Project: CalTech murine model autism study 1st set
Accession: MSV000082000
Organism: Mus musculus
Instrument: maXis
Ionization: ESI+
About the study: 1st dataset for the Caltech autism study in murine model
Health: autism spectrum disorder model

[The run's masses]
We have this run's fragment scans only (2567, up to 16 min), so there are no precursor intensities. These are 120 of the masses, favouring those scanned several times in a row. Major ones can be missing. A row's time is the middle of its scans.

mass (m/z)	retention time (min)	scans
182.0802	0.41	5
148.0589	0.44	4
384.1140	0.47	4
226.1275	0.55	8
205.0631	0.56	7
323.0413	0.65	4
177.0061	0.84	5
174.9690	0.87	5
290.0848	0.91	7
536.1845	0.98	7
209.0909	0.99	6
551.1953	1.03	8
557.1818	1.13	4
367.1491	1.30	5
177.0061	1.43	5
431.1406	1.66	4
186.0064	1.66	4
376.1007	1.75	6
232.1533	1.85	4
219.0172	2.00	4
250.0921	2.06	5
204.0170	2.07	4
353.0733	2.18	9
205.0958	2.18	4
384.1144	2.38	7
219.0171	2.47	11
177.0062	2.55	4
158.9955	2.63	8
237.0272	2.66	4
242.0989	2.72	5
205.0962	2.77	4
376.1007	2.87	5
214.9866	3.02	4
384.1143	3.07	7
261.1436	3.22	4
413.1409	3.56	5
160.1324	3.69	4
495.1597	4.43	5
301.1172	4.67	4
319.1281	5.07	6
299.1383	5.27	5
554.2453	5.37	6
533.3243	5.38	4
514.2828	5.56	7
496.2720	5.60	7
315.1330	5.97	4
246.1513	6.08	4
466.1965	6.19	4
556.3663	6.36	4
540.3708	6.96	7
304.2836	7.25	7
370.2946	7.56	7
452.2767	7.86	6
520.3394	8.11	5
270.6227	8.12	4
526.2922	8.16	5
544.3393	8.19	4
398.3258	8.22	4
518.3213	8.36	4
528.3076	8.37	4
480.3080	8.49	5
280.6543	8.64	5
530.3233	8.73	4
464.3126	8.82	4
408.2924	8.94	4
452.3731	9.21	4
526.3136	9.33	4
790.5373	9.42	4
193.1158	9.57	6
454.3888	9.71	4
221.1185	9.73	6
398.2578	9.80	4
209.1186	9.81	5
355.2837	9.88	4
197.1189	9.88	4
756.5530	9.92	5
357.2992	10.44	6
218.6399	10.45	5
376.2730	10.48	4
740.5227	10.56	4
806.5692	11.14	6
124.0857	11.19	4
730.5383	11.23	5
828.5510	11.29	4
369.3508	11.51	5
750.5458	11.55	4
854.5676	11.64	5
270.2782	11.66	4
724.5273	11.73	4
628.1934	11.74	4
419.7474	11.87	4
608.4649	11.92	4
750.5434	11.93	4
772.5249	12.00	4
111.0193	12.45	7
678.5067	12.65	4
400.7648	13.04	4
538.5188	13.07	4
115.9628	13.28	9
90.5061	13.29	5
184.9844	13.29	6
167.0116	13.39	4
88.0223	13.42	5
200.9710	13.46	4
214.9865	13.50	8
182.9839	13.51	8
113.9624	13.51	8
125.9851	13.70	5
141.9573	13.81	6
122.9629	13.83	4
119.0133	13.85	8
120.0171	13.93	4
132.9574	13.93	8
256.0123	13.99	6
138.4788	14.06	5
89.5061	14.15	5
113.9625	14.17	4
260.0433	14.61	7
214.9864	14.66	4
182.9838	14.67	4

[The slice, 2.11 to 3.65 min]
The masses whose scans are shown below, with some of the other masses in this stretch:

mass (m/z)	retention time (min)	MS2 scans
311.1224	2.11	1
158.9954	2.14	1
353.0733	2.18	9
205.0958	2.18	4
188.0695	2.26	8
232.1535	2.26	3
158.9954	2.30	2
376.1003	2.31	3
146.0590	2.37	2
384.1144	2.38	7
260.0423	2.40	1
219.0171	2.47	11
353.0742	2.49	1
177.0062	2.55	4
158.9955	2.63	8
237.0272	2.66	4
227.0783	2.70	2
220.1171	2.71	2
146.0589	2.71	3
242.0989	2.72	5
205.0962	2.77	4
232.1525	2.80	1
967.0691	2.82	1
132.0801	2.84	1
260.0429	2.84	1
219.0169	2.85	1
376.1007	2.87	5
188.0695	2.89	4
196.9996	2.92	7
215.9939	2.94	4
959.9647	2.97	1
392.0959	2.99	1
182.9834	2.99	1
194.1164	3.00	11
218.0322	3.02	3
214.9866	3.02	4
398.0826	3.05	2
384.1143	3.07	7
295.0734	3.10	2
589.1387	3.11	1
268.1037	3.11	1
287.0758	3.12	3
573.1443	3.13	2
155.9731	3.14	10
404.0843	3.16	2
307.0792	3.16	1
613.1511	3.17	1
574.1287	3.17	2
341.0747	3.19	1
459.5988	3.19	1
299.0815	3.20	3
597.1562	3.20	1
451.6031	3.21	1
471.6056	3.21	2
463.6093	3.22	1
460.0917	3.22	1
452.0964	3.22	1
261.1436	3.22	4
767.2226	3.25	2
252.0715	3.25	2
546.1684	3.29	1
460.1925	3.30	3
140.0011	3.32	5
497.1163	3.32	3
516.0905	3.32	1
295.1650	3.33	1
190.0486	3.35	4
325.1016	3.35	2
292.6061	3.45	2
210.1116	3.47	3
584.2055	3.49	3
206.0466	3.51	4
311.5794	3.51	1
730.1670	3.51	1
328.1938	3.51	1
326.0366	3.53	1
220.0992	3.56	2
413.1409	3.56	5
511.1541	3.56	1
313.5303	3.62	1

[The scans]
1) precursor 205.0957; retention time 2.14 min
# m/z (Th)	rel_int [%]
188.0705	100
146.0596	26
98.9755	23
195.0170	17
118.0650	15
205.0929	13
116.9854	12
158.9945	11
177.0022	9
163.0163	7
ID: Likely Tryptophan, NC(Cc1c[nH]c2ccccc12)C(=O)O (C11H12N2O2, [M+H]+). (p = 0.80). Class: Indoles and derivatives.
Chance of each structure for C11H12N2O2 [M+H]+: Tryptophan, NC(Cc1c[nH]c2ccccc12)C(=O)O: 80%; none of these: 20%
Peak assignments: 188.0705: C11H10NO2+ (loss of NH3); 146.0596: C9H8NO+ (loss of C2H5NO); 118.0650: C8H8N+ (piece *c1c[nH]c2ccccc12)

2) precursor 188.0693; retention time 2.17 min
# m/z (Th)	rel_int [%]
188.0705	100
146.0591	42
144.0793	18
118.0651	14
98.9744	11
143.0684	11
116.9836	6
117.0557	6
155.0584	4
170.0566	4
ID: Appears at about the same time as scan 1, and the two masses fit one molecule, C11H12N2O2, as [M+H]+ there and [M+H-NH3]+ here. That would make the ion C11H10NO2+.
Peak assignments: 188.0705: precursor; 146.0591: C9H8NO+ (loss of C2H2O); 144.0793: C10H10N+ (loss of CO2); 118.0651: C8H8N+ (loss of C3H2O2); 117.0557: C8H7N+•

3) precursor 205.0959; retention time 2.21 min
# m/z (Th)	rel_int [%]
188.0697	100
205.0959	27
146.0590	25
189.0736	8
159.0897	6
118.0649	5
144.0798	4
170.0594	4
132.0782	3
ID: [M+H]+ of Tryptophan (C11H12N2O2); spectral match. NC(Cc1c[nH]c2ccccc12)C(=O)O Alternative with the same formula: O=C(O)CNCc1c[nH]c2ccccc12. (Indoles and derivatives).
Peak assignments: 205.0959: precursor; 188.0697: C11H10NO2+ (loss of NH3); 170.0594: C11H8NO+ (loss of H2O + NH3); 159.0897: C10H11N2+ (loss of CH2O2); 146.0590: C9H8NO+ (loss of C2H5NO); 144.0798: C10H10N+ (loss of CH3NO2); 118.0649: C8H8N+ (loss of C3H5NO2)

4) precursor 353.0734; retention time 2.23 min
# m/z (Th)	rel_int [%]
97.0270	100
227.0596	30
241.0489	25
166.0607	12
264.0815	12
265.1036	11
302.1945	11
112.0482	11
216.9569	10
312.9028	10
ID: Tentatively nicotinate mononucleotide, O=C([O-])c1ccc[n+](C2OC(COP(=O)(O)O)C(O)C2O)c1 (C11H14NO9P, [M+NH4]+). (p = 0.56).
Chance of each structure: nicotinate mononucleotide, O=C([O-])c1ccc[n+](C2OC(COP(=O)(O)O)C(O)C2O)c1 as [M+NH4]+: 56%; COP(=O)(OC)OCC1OC(n2ccc(=O)[nH]c2=O)C(O)C1O as [M+H]+: 4%; none of these: 40%
Peak assignments: 241.0489: C10H12NO4P+•; 166.0607: C5H13NO3P+; 97.0270: C5H5O2+

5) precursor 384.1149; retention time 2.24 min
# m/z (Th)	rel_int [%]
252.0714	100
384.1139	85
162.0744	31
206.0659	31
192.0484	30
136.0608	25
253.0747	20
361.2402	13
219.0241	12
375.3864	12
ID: Level 3: C14H17N5O8 | [M+H]+ | S-N6-succinyladenosine or isomer | O=C(O)CC(Nc1ncnc2c1ncn2C1OC(CO)C(O)C1O)C(=O)O. (Purine nucleosides).
Peak assignments: 384.1139: precursor; 252.0714: C9H10N5O4+; 192.0484: C6H10NO6+; 162.0744: C6H12NO4+; 136.0608: C5H6N5+

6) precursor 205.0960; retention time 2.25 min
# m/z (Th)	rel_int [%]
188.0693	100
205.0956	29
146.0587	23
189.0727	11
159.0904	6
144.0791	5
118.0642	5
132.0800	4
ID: Tryptophan, C11H12N2O2, [M+H]+, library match (level 2). SMILES NC(Cc1c[nH]c2ccccc12)C(=O)O Ambiguous: O=C(O)CNCc1c[nH]c2ccccc12 fits too. Belongs to Indoles and derivatives.
Peak assignments: 205.0956: precursor; 188.0693: C11H10NO2+ (loss of NH3); 159.0904: C10H11N2+ (loss of CH2O2); 146.0587: C9H8NO+ (loss of C2H5NO); 144.0791: C10H10N+ (loss of CH3NO2); 132.0800: C9H10N+ (loss of C2H3NO2); 118.0642: C8H8N+ (loss of C3H5NO2)

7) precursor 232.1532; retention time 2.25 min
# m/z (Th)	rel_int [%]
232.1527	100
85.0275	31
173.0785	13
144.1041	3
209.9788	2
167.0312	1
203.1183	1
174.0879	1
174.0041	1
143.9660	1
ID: Composition C11H22NO4+; not identified further. (p = 1.00). Class: Fatty Acyls.
Peak assignments: 232.1527: precursor; 173.0785: C8H13O4+ (loss of C3H9N); 85.0275: C4H5O2+

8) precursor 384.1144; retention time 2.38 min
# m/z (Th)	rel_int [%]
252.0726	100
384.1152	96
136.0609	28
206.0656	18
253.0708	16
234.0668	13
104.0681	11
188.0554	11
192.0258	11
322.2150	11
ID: S-N6-succinyladenosine, O=C(O)CC(Nc1ncnc2c1ncn2C1OC(CO)C(O)C1O)C(=O)O; C14H17N5O8, [M+H]+. No standard was run. (p = 0.92).
Chance of each structure for C14H17N5O8 [M+H]+: S-N6-succinyladenosine, O=C(O)CC(Nc1ncnc2c1ncn2C1OC(CO)C(O)C1O)C(=O)O: 92%; none of these: 8%
Peak assignments: 384.1152: precursor; 136.0609: C5H6N5+ protonated adenine

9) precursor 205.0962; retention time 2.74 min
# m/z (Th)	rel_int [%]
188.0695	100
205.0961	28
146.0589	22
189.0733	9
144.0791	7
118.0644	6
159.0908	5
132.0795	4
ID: [M+H]+, C11H12N2O2, NC(Cc1c[nH]c2ccccc12)C(=O)O, Tryptophan [level 2] The isomer O=C(O)CNCc1c[nH]c2ccccc12 fits about as well. (Organoheterocyclic compounds > Indoles and derivatives).
Peak assignments: 205.0961: precursor; 188.0695: C11H10NO2+ (loss of NH3); 159.0908: C10H11N2+ (loss of CH2O2); 146.0589: C9H8NO+ (loss of C2H5NO); 144.0791: C10H10N+ (loss of CH3NO2); 132.0795: C9H10N+ (loss of C2H3NO2); 118.0644: C8H8N+ (loss of C3H5NO2)

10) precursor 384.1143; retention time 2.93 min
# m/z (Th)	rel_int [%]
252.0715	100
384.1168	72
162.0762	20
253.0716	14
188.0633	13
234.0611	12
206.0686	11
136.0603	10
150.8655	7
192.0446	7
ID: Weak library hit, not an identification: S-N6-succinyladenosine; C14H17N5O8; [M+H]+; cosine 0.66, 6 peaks. Neutral losses: C5H8O4 to 252.0715.

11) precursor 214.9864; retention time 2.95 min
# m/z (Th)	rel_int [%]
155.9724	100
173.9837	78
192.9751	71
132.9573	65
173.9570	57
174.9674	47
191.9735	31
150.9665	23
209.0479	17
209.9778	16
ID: Reads as inorganic or metal-containing ion. (p = 0.80)

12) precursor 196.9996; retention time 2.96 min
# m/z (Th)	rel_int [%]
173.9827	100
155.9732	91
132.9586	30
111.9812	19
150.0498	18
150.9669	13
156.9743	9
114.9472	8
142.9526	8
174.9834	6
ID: Reads as inorganic or metal-containing ion. (p = 0.80)

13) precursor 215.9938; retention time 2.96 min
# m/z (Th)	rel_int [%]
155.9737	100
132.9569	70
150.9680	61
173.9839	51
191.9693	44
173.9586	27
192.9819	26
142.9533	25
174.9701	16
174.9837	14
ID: Reads as inorganic or metal-containing ion. (p = 0.80)

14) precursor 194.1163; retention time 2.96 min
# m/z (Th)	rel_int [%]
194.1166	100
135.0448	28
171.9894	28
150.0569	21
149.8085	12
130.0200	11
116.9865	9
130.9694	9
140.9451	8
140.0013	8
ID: Tentative composition C11H16NO2+.

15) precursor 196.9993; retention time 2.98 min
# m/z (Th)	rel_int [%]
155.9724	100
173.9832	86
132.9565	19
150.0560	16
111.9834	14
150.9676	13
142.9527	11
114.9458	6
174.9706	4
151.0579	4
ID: Reads as inorganic or metal-containing ion. (p = 0.80)

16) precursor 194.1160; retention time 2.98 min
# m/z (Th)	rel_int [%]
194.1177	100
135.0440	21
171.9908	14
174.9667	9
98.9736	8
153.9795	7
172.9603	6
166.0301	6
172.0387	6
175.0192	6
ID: Tentative composition C11H16NO2+. This scan alone may not settle the call.

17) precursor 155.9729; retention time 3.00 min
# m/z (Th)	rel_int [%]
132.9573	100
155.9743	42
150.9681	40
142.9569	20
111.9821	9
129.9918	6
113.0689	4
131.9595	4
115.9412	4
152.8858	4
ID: Reads as inorganic or metal-containing ion. (p = 0.80)

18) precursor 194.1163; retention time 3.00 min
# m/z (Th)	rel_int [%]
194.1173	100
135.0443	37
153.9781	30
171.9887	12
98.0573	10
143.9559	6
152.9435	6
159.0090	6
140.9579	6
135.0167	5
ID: Tentative composition C11H16NO2+. This scan alone may not settle the call.

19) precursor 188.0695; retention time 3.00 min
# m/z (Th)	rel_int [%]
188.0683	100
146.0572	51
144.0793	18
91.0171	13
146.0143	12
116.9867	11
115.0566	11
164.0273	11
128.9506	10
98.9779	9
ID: Composition C11H10NO2+; not identified further.

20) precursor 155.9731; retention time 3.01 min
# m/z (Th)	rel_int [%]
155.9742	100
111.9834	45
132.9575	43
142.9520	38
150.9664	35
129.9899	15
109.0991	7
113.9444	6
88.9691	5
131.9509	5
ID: Reads as inorganic or metal-containing ion. (p = 0.80)

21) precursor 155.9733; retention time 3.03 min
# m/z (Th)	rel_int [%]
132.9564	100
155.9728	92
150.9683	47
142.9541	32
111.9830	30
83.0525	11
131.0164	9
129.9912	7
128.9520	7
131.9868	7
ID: Reads as inorganic or metal-containing ion. (p = 0.80)

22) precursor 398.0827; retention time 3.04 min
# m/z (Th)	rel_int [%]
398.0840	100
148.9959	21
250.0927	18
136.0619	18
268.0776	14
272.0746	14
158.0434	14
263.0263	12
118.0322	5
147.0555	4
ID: Ion C12H18N5NaO7P+, likely [M+Na]+ of C12H18N5O7P; structure open. (p = 0.89). Class: Purine nucleotides.
Chance of each structure for C12H18N5O7P [M+Na]+: COP(=O)(OC)OCC1OC(n2cnc3c(N)ncnc32)C(O)C1O: 45%; CCOP(=O)(O)OCC1OC(n2cnc3c(N)ncnc32)C(O)C1O: 21%; none of these: 34%

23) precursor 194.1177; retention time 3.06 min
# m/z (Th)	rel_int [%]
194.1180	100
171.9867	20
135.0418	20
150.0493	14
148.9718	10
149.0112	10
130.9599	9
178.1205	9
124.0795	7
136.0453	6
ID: No annotation.

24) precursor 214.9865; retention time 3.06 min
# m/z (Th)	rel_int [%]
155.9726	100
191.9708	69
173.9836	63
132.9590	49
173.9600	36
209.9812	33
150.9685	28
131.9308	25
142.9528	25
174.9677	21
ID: Reads as inorganic or metal-containing ion. (p = 0.80)

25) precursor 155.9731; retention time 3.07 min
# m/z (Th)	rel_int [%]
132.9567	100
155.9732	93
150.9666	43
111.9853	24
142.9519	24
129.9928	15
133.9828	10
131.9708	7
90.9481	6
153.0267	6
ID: Reads as inorganic or metal-containing ion. (p = 0.80)

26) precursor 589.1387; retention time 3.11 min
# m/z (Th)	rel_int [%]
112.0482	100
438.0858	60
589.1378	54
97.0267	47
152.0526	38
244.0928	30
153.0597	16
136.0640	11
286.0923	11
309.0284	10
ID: Ion C19H26N8O12P+, likely [M+H]+ of C19H25N8O12P; structure open. (p = 0.80).
Chance of each structure for C19H25N8O12P [M+H]+: Nc1ccn(C2OC(COP(=O)(O)OC3C(CO)OC(n4cnc5c(=O)[nH]c(N)nc54)C3O)C(O)C2O)c(=O)n1: 22%; Nc1ccn(C2OC(COP(=O)(O)OC3C(O)C(CO)OC3n3cnc4c(=O)[nH]c(N)nc43)C(O)C2O)c(=O)n1: 15%; Nc1ccn(C2OC(CO)C(OP(=O)(O)OCC3OC(n4cnc5c(=O)[nH]c(N)nc54)C(O)C3O)C2O)c(=O)n1: 8%; Nc1ccn(C2OC(CO)C(OP(=O)(O)C(O)C3OC(n4cnc5c(=O)[nH]c(N)nc54)C(O)C3O)C2O)c(=O)n1: 3%; none of these: 52%

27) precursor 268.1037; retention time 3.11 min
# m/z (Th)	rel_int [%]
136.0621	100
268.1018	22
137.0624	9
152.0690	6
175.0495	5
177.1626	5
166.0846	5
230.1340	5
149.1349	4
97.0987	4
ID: Ion C10H14N5O4+, likely [M+H]+ of C10H13N5O4; structure open. (p = 0.84). Class: Purine nucleosides.
Chance of each structure for C10H13N5O4 [M+H]+: Adenosine, Nc1ncnc2c1ncn2C1OC(CO)C(O)C1O: 26%; 2-(hydroxymethyl)-5-(2-imino-1H-purin-9-yl)oxolane-3,4-diol, N=c1nc2c(c[nH]1)ncn2C1OC(CO)C(O)C1O: 4%; none of these: 70%
Peak assignments: 268.1018: precursor; 175.0495: C9H7N2O2+ (loss of CH7N3O2); 152.0690: C8H10NO2+; 136.0621: C7H8N2O+•

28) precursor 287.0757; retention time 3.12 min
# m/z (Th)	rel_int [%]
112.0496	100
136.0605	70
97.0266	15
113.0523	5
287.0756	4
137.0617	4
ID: Candidate ion formulas, none certain: C13H11N4O4+, score 0.10.

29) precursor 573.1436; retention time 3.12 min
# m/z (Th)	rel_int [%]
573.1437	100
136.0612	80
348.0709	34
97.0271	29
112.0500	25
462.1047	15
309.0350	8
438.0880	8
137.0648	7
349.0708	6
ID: [M+H]+ of C19H25N8O11P; a weak lead is Nc1ccn(C2OC(CO)C(O)C2OP(=O)(O)OCC2OC(n3cnc4c(N)ncnc43)C(O)C2O)c(=O)n1 or something close to it. (p = 0.52). Class: Pyrimidine nucleotides.
Peak assignments: 573.1437: precursor; 136.0612: C5H6N5+; 112.0500: C4H6N3O+; 97.0271: C5H5O2+

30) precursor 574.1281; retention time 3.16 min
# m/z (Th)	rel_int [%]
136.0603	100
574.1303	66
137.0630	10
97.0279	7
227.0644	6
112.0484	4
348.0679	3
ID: Ion C19H25N7O12P+, likely [M+H]+ of C19H24N7O12P; structure open. (p = 0.98).
Chance of each structure for C19H24N7O12P [M+H]+: Nc1ncnc2c1ncn2C1OC(CO)C(OP(=O)(O)OCC2OC(n3ccc(=O)[nH]c3=O)C(O)C2O)C1O: 25%; Uridylyladenosine, Nc1ncnc2c1ncn2C1OC(COP(=O)(O)OC2C(CO)OC(n3ccc(=O)[nH]c3=O)C2O)C(O)C1O: 17%; none of these: 58%
Peak assignments: 574.1303: precursor; 97.0279: C5H5O2+

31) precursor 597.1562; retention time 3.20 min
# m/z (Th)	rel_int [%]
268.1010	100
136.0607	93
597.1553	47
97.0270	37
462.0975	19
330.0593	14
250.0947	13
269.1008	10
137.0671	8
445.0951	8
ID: Ion C20H26N10O10P+, likely [M+H]+ of C20H25N10O10P; structure open. (p = 0.93). Class: Purine nucleotides.
Chance of each structure for C20H25N10O10P [M+H]+: Nc1ncnc2c1ncn2C1OC(COP(=O)(O)OC2C(CO)OC(n3cnc4c(N)ncnc43)C2O)C(O)C1O: 46%; Nc1ncnc2c1ncn2C1OC(COP(=O)(O)OC2C(O)C(CO)OC2n2cnc3c(N)ncnc32)C(O)C1O: 18%; Nc1ncnc2c1ncn2C1OC(COP(=O)(O)OCC2OC(n3cnc4c(N)ncnc43)C(O)C2O)C(O)C1O: 3%; Nc1ncnc2c1ncn2C1OC(CO)C(OP(=O)(O)OC2C(CO)OC(n3cnc4c(N)ncnc43)C2O)C1O: 3%; none of these: 30%
Peak assignments: 597.1553: precursor; 97.0270: C5H5O2+

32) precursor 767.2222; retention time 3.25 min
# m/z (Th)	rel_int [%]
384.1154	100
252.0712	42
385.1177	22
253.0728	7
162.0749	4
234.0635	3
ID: Tentatively S-N6-succinyladenosine, O=C(O)CC(Nc1ncnc2c1ncn2C1OC(CO)C(O)C1O)C(=O)O (C14H17N5O8, [2M+H]+). Another ion of the same compound would help confirm this. (p = 0.55).
Peak assignments: 162.0749: C6H12NO4+

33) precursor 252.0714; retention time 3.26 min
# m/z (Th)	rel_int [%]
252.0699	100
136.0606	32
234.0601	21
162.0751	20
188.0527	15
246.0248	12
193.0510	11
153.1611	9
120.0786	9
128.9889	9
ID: Composition C9H10N5O4+; not identified further. This scan alone may not settle the call.

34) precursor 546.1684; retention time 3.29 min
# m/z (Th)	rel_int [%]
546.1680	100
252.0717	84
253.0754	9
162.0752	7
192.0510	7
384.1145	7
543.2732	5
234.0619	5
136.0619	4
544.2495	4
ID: Ion C20H28N5O13+, likely [M+H]+ of C20H27N5O13; structure open. (p = 0.85). Class: Purine nucleosides.
Chance of each structure for C20H27N5O13 [M+H]+: O=C(O)CC(Nc1ncnc2c1ncn2C1OC(COC2OC(CO)C(O)C(O)C2O)C(O)C1O)C(=O)O (in silico): 14%; O=C(O)CC(Nc1ncnc2c1ncn2C1OC(CO)C(OC2OC(CO)C(O)C(O)C2O)C1O)C(=O)O (in silico): 3%; none of these: 83%
Peak assignments: 546.1680: precursor; 252.0717: C9H10N5O4+; 192.0510: C7H6N5O2+

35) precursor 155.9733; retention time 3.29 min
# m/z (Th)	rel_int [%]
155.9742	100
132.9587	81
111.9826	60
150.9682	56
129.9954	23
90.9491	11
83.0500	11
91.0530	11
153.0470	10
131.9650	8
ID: Reads as inorganic or metal-containing ion. (p = 0.80)

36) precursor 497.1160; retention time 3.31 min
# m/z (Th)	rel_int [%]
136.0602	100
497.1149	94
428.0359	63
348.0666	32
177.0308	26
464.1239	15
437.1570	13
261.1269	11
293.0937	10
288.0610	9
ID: Tentative composition C18H22N6O9P+. This scan alone may not settle the call. (p = 0.72).
Chance of each structure for C18H21N6O9P [M+H]+: 2-Amino-3-hydroxy-4-methylbenzoyl-AMP, Cc1ccc(C(=O)OP(=O)(O)OCC2OC(n3cnc4c(N)ncnc43)C(O)C2O)c(N)c1O: 25%; Cc1ncc(COP(=O)(O)OC2C(CO)OC(n3cnc4c(N)ncnc43)C2O)c(C=O)c1O: 3%; none of these: 72%

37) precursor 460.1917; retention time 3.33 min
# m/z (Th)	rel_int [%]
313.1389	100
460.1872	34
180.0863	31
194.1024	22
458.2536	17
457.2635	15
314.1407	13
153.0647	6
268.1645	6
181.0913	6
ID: Tentatively 5-methyltetrahydrofolic acid, CN1c2c(nc(N)[nH]c2=O)NCC1CNc1ccc(C(=O)NC(CCC(=O)O)C(=O)O)cc1 (C20H25N7O6, [M+H]+). (p = 0.56).
Chance of each structure for C20H25N7O6 [M+H]+: 5-methyltetrahydrofolic acid, CN1c2c(nc(N)[nH]c2=O)NCC1CNc1ccc(C(=O)NC(CCC(=O)O)C(=O)O)cc1: 56%; Nc1nc2c(c(=O)[nH]1)NC(CCNc1ccc(C(=O)NC(CCC(=O)O)C(=O)O)cc1)CN2: 13%; none of these: 31%
Peak assignments: 460.1872: precursor; 268.1645: C13H22N3O3+; 153.0647: C7H9N2O2+

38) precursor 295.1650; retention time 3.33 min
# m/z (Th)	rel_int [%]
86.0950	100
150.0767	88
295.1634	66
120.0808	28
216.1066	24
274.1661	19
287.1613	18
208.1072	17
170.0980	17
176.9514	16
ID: Composition C15H23N2O4+; not identified further. This scan alone may not settle the call.

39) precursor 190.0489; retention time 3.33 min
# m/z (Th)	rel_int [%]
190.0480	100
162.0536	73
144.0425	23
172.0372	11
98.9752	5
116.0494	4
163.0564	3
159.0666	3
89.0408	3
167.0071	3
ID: Ion C10H8NO3+, likely [M+H]+ of C10H7NO3; structure open. This scan alone may not settle the call. (p = 0.92).
Chance of each structure for C10H7NO3 [M+H]+: Kynurenic acid, O=C(O)c1cc(=O)c2ccccc2[nH]1: 28%; 8-hydroxy-2-quinolinecarboxylic acid, O=C(O)c1ccc2cccc(O)c2n1: 8%; none of these: 64%
Peak assignments: 190.0480: precursor; 172.0372: C10H6NO2+ (loss of H2O); 162.0536: C9H8NO2+ (loss of CO); 144.0425: C9H6NO+ (loss of CH2O2); 116.0494: C8H6N+ (loss of C2H2O3)

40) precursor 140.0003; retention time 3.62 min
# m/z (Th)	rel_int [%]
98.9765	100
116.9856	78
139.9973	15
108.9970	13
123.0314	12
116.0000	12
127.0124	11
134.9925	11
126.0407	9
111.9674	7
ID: Reads as inorganic or metal-containing ion. (p = 0.80)

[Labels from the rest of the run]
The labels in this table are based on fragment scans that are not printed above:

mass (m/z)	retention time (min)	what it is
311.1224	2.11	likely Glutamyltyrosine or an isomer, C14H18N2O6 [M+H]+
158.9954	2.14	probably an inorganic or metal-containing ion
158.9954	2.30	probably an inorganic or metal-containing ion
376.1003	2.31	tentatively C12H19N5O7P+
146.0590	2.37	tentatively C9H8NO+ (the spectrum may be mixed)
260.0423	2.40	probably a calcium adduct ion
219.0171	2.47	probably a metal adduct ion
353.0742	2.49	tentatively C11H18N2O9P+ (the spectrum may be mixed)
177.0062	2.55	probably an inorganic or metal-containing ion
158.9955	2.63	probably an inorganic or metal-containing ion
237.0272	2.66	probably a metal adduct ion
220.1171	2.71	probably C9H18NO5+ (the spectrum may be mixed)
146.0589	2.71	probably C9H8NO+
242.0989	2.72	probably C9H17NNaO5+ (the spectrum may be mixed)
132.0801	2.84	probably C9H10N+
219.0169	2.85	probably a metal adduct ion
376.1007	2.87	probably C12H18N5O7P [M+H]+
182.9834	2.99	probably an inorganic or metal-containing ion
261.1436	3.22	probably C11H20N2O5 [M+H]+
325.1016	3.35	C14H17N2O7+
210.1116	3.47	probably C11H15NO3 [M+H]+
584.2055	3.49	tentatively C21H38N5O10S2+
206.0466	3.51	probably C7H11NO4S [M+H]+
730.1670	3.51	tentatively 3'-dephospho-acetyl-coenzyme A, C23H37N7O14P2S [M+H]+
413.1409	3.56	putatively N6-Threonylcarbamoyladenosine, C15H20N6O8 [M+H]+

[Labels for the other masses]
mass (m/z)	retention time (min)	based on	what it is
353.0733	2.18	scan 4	tentatively nicotinate mononucleotide, C11H14NO9P [M+NH4]+
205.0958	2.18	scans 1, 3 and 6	likely Tryptophan, C11H12N2O2 [M+H]+
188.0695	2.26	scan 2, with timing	probably [M+H-NH3]+ of the molecule that gives 205.0958 (likely Tryptophan)
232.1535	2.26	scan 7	C11H22NO4+
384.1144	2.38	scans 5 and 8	S-N6-succinyladenosine, C14H17N5O8 [M+H]+
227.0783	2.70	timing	probably [M+Na]+ of the molecule that gives 205.0962 (putatively Tryptophan or an isomer)
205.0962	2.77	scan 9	putatively Tryptophan or an isomer, C11H12N2O2 [M+H]+
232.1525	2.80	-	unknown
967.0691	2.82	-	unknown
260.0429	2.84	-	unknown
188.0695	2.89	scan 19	probably C11H10NO2+
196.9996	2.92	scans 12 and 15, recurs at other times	probably an inorganic or metal-containing ion (perhaps background, or a peak's tail)
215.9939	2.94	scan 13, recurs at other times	probably an inorganic or metal-containing ion (perhaps background, or a peak's tail)
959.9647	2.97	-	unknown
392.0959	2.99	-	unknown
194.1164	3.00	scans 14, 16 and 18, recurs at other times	tentatively C11H16NO2+ (perhaps background, or a peak's tail)
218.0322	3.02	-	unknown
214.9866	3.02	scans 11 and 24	probably an inorganic or metal-containing ion
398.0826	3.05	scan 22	probably C12H18N5O7P [M+Na]+
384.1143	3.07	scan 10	unknown
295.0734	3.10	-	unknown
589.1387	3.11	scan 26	probably C19H25N8O12P [M+H]+
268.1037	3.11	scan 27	probably C10H13N5O4 [M+H]+
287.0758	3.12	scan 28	unknown
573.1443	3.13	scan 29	tentatively Nc1ccn(C2OC(CO)C(O)C2OP(=O)(O)OCC2OC(n3cnc4c(N)ncnc43)C(O)C2O)c(=O)n1 or an isomer, C19H25N8O11P [M+H]+
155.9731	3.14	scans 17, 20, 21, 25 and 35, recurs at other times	probably an inorganic or metal-containing ion (perhaps background, or a peak's tail)
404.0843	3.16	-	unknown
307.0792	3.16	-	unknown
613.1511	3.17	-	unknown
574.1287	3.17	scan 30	probably C19H24N7O12P [M+H]+
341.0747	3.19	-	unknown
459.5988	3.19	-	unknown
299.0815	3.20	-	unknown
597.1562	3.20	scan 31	probably C20H25N10O10P [M+H]+
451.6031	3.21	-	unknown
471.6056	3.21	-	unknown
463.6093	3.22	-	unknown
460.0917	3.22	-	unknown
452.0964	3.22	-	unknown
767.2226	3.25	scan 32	tentatively S-N6-succinyladenosine, C14H17N5O8 [2M+H]+
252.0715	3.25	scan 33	probably C9H10N5O4+
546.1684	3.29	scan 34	probably C20H27N5O13 [M+H]+
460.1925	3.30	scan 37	tentatively 5-methyltetrahydrofolic acid, C20H25N7O6 [M+H]+
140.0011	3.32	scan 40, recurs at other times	probably an inorganic or metal-containing ion (perhaps background, or a peak's tail)
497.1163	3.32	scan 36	tentatively C18H22N6O9P+
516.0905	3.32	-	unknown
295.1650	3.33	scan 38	probably C15H23N2O4+
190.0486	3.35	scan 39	probably C10H7NO3 [M+H]+
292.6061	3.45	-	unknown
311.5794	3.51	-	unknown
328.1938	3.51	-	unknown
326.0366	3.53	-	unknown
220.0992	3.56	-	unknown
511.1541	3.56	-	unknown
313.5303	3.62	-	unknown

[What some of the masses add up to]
- At 2.18 min, 2 masses probably come from one molecule, likely Tryptophan (C11H12N2O2): 205.0958 [M+H]+ and 188.0695 [M+H-NH3]+.
- At 2.77 min, 2 masses probably come from one molecule, putatively Tryptophan or an isomer (C11H12N2O2): 205.0962 [M+H]+ and 227.0783 [M+Na]+.